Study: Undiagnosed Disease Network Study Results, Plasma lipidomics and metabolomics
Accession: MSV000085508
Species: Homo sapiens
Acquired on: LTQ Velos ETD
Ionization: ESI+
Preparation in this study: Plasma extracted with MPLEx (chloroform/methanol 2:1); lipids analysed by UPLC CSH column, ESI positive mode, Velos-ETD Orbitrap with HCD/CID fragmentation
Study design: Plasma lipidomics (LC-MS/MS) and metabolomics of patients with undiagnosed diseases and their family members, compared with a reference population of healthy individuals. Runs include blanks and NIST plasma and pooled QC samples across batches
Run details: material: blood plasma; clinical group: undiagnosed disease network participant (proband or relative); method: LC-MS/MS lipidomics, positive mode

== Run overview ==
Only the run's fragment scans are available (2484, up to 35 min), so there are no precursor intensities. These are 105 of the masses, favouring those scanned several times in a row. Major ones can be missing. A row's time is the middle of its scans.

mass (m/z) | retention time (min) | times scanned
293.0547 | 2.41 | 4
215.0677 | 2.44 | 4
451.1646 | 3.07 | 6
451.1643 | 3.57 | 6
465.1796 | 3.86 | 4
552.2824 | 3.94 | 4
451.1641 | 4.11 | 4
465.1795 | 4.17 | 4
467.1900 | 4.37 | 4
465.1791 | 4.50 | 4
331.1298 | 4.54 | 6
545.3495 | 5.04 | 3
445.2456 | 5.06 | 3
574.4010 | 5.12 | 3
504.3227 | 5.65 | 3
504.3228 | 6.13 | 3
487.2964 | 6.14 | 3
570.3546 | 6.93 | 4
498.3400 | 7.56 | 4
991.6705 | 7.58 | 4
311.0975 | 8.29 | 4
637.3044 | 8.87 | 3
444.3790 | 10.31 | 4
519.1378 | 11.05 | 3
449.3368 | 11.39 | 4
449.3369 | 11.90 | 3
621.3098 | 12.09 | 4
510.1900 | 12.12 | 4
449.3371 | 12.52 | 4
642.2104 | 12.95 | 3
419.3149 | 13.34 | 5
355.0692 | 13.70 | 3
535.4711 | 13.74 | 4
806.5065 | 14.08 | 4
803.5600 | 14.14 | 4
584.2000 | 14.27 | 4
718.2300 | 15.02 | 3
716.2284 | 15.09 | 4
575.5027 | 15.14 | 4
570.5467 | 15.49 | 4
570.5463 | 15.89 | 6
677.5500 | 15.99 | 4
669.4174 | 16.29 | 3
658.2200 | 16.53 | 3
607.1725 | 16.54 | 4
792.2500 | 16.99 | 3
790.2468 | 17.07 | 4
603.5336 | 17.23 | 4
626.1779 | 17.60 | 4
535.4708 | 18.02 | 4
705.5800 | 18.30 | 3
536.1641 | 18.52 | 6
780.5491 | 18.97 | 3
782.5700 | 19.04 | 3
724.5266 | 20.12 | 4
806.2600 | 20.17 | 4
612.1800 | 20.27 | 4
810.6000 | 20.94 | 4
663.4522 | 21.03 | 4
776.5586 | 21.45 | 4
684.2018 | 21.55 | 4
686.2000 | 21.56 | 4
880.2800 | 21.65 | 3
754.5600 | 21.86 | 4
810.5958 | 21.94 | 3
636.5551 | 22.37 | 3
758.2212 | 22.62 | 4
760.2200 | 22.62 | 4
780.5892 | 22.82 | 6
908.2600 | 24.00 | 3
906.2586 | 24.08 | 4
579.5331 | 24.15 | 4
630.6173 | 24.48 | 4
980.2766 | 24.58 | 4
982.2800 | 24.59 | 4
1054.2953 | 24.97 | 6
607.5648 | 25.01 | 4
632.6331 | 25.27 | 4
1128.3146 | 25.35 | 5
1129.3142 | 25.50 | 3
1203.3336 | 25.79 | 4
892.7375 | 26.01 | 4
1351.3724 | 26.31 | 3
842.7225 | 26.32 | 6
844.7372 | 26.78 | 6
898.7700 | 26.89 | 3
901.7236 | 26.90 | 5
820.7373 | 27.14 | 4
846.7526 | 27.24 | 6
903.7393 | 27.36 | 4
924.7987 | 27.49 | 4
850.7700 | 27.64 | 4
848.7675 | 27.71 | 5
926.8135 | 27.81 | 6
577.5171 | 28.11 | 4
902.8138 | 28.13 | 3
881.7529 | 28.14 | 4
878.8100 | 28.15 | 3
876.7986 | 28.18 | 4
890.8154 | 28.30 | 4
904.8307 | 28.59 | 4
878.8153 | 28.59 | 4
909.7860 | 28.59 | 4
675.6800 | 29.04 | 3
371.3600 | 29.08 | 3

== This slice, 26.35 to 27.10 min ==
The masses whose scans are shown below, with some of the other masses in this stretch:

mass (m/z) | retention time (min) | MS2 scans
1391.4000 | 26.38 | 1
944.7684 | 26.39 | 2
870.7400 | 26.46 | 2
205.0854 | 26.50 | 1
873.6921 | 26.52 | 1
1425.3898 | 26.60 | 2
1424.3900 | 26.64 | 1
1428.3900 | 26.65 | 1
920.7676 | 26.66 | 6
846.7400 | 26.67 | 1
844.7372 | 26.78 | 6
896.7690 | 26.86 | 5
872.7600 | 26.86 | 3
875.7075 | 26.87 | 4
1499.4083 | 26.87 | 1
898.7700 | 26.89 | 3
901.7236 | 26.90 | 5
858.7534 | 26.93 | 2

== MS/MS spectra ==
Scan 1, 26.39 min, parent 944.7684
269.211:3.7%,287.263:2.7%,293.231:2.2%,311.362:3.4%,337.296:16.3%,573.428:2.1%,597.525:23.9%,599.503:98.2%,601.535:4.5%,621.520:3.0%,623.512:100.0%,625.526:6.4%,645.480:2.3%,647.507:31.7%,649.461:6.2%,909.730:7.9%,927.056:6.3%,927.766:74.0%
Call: The ion is C61H102NO6+. A better scan would help confirm this. Estimated probability 0.98.
Annotated peaks: m/z 927.766 C61H101NO5+•; m/z 909.730 C61H97O5+ (H2O + NH3 lost); m/z 623.512 C37H69NO6+•; m/z 601.535 C43H69O+; m/z 599.503 C39H67O4+; m/z 597.525 C40H69O3+

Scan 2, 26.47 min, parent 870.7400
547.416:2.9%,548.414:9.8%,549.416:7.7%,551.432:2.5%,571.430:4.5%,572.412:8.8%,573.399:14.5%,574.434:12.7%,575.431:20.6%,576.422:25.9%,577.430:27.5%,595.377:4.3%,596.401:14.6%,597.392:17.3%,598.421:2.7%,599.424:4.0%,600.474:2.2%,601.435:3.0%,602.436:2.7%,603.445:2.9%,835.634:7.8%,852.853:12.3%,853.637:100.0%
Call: Best ion formula, uncertain: C55H98NO6+. What was isolated is the M+2 isotope of that ion.

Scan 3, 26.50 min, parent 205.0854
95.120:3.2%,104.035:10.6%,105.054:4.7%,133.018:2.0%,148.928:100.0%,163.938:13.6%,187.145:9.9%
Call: Best ion formula, uncertain: C12H13O3+. A better scan would help confirm this. Some main peaks are unassigned, so the spectrum may be mixed.

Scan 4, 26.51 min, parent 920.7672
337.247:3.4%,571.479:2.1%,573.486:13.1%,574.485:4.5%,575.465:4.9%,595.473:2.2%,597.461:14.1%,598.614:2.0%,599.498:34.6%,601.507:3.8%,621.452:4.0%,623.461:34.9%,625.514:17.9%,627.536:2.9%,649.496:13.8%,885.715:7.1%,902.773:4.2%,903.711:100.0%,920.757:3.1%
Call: Best ion formula, uncertain: C59H102NO6+. Some main peaks are unassigned, so the spectrum may be mixed.

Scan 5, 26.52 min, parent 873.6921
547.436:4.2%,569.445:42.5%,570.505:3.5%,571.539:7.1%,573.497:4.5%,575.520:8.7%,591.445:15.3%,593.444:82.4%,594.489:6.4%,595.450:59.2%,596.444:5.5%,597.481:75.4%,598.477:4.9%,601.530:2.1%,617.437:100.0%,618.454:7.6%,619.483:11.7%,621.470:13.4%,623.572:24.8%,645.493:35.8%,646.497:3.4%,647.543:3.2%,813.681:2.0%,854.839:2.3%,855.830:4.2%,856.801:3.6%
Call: The ion is C55H94NaO6+. A better scan would help confirm this.

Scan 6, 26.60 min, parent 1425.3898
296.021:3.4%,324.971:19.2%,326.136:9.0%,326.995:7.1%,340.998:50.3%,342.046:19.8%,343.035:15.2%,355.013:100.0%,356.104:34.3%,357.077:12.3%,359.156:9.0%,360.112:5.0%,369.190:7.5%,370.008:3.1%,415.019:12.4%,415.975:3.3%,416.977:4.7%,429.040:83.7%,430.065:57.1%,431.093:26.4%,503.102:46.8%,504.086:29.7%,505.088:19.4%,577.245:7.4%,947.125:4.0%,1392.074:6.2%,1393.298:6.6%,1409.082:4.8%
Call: Reads as siloxane background ion. A better scan would help confirm this. Estimated probability 0.93.

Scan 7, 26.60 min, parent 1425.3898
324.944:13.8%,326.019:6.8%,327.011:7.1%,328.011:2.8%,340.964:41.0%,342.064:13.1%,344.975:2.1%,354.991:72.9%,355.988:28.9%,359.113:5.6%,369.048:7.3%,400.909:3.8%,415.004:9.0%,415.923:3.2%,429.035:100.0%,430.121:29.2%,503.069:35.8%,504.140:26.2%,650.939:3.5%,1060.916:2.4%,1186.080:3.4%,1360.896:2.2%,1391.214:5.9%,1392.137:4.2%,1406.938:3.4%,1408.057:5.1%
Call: Reads as siloxane background ion. A better scan would help confirm this. Estimated probability 0.93.

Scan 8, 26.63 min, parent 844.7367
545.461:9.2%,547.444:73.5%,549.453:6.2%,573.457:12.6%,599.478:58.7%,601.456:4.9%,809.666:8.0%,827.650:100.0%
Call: Best ion formula, uncertain: C53H98NO6+. Some main peaks are unassigned, so the spectrum may be mixed.

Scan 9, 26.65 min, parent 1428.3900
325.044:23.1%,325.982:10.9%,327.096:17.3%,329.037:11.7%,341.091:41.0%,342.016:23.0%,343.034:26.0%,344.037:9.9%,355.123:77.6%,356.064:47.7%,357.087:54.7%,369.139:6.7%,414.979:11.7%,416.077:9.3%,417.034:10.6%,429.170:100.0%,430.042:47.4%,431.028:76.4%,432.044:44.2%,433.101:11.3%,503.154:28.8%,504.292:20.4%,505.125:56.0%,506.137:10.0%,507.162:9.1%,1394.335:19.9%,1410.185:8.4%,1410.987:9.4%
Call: Reads as siloxane background ion. A better scan would help confirm this. Estimated probability 0.93.

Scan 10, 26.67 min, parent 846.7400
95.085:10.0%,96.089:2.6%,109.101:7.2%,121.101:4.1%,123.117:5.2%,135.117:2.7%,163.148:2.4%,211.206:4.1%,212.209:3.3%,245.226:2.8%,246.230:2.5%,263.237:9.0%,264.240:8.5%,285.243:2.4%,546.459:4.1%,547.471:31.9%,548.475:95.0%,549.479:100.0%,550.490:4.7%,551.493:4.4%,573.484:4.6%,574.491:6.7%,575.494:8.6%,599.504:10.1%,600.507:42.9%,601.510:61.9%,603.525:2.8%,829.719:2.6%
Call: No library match. Formula: undetermined. Low-mass fragments fit 123.117 C9H15+, 109.101 C8H13+, 95.085 C7H11+.

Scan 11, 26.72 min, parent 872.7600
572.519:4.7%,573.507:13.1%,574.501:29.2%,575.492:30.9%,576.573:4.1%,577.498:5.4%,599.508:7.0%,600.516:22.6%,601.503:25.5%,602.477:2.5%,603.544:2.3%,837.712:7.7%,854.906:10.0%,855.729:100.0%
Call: Best ion formula, uncertain: C55H100NO6+. What was isolated is the M+2 isotope of that ion. Estimated probability 0.75.

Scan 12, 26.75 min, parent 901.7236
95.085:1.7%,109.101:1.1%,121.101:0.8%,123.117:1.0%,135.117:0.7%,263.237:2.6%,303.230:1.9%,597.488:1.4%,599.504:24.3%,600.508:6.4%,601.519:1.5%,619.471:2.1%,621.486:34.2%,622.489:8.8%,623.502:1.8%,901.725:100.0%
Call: Best ion formula, uncertain: C57H98NaO6+.
Annotated peaks: m/z 901.725 C57H98NaO6+ (precursor); m/z 599.504 C39H67O4+; m/z 597.488 C39H65O4+; m/z 303.230 C18H32NaO2+; m/z 263.237 C18H31O+; m/z 95.085 C7H11+

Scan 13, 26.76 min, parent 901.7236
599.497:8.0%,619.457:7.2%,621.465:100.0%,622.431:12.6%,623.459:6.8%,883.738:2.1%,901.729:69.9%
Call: The ion is C57H98NaO6+. A better scan would help confirm this. Some main peaks are unassigned, so the spectrum may be mixed.

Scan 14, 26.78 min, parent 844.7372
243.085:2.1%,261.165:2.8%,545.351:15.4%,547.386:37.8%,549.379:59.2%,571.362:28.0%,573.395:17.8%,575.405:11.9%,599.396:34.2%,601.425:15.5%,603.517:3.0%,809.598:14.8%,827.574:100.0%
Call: Best ion formula, uncertain: C53H98NO6+. Some main peaks are unassigned, so the spectrum may be mixed.

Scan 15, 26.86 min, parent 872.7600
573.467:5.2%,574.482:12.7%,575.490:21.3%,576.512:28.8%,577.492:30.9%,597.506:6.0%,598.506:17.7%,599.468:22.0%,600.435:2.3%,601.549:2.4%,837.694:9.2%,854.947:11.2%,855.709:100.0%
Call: The ion is C55H100NO6+. What was isolated is the M+2 isotope of that ion.

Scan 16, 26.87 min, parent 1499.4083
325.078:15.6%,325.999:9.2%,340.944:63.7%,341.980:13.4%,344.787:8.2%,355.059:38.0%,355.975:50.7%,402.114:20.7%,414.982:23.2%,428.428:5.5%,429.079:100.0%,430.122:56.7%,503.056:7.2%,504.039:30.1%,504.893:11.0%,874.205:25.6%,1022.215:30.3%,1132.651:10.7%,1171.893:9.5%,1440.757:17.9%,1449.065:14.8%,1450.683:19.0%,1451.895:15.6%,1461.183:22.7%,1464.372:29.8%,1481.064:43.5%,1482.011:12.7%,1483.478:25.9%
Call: Reads as siloxane background ion. A better scan would help confirm this. Estimated probability 0.93.

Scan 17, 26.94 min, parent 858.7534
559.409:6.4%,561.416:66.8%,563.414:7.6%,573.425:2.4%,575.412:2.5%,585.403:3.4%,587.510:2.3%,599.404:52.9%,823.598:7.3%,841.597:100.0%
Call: The ion is C54H100NO6+. A better scan would help confirm this. Some main peaks are unassigned, so the spectrum may be mixed.

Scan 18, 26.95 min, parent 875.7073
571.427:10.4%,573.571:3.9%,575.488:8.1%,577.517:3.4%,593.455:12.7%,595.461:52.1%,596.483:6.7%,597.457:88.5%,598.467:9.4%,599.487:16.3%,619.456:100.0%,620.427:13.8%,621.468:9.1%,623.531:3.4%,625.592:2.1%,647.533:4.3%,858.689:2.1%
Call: The ion is C55H96NaO6+. A better scan would help confirm this.

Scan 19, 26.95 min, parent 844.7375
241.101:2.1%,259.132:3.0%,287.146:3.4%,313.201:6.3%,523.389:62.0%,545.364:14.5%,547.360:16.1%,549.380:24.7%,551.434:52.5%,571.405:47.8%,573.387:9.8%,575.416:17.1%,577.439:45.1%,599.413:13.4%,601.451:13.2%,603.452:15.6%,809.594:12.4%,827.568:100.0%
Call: Best ion formula, uncertain: C53H98NO6+. Some main peaks are unassigned, so the spectrum may be mixed.

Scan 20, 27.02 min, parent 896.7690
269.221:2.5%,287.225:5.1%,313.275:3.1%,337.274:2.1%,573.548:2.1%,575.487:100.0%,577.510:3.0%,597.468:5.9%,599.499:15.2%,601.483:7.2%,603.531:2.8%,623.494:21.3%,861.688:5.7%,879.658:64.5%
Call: The ion is C57H102NO6+.

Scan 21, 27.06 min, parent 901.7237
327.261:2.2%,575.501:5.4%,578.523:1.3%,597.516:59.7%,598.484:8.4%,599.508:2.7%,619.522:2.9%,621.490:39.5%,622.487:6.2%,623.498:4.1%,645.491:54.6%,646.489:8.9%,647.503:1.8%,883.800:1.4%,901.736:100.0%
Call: Best ion formula, uncertain: C57H98NaO6+.

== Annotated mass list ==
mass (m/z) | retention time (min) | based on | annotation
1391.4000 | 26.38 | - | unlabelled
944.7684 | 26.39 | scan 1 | probably C61H102NO6+
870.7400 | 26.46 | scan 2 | perhaps an isotope peak of C55H98NO6+
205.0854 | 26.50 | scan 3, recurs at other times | tentatively C12H13O3+ (the spectrum may be mixed) (perhaps background, or a peak's tail)
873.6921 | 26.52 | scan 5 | probably C55H94NaO6+
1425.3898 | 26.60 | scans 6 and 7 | probably a siloxane background ion
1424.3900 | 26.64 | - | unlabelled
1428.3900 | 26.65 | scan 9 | probably a siloxane background ion
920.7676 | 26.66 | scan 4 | tentatively C59H102NO6+ (the spectrum may be mixed)
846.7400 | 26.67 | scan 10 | unlabelled
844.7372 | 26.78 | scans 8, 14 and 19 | tentatively C53H98NO6+ (the spectrum may be mixed)
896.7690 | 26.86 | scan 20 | probably C57H102NO6+
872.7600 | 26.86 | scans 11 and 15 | perhaps an isotope peak of C55H100NO6+
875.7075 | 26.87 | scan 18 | probably C55H96NaO6+
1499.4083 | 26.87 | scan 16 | probably a siloxane background ion
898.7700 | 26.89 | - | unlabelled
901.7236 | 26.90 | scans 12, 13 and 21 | tentatively C57H98NaO6+
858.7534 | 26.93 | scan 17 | probably C54H100NO6+ (the spectrum may be mixed)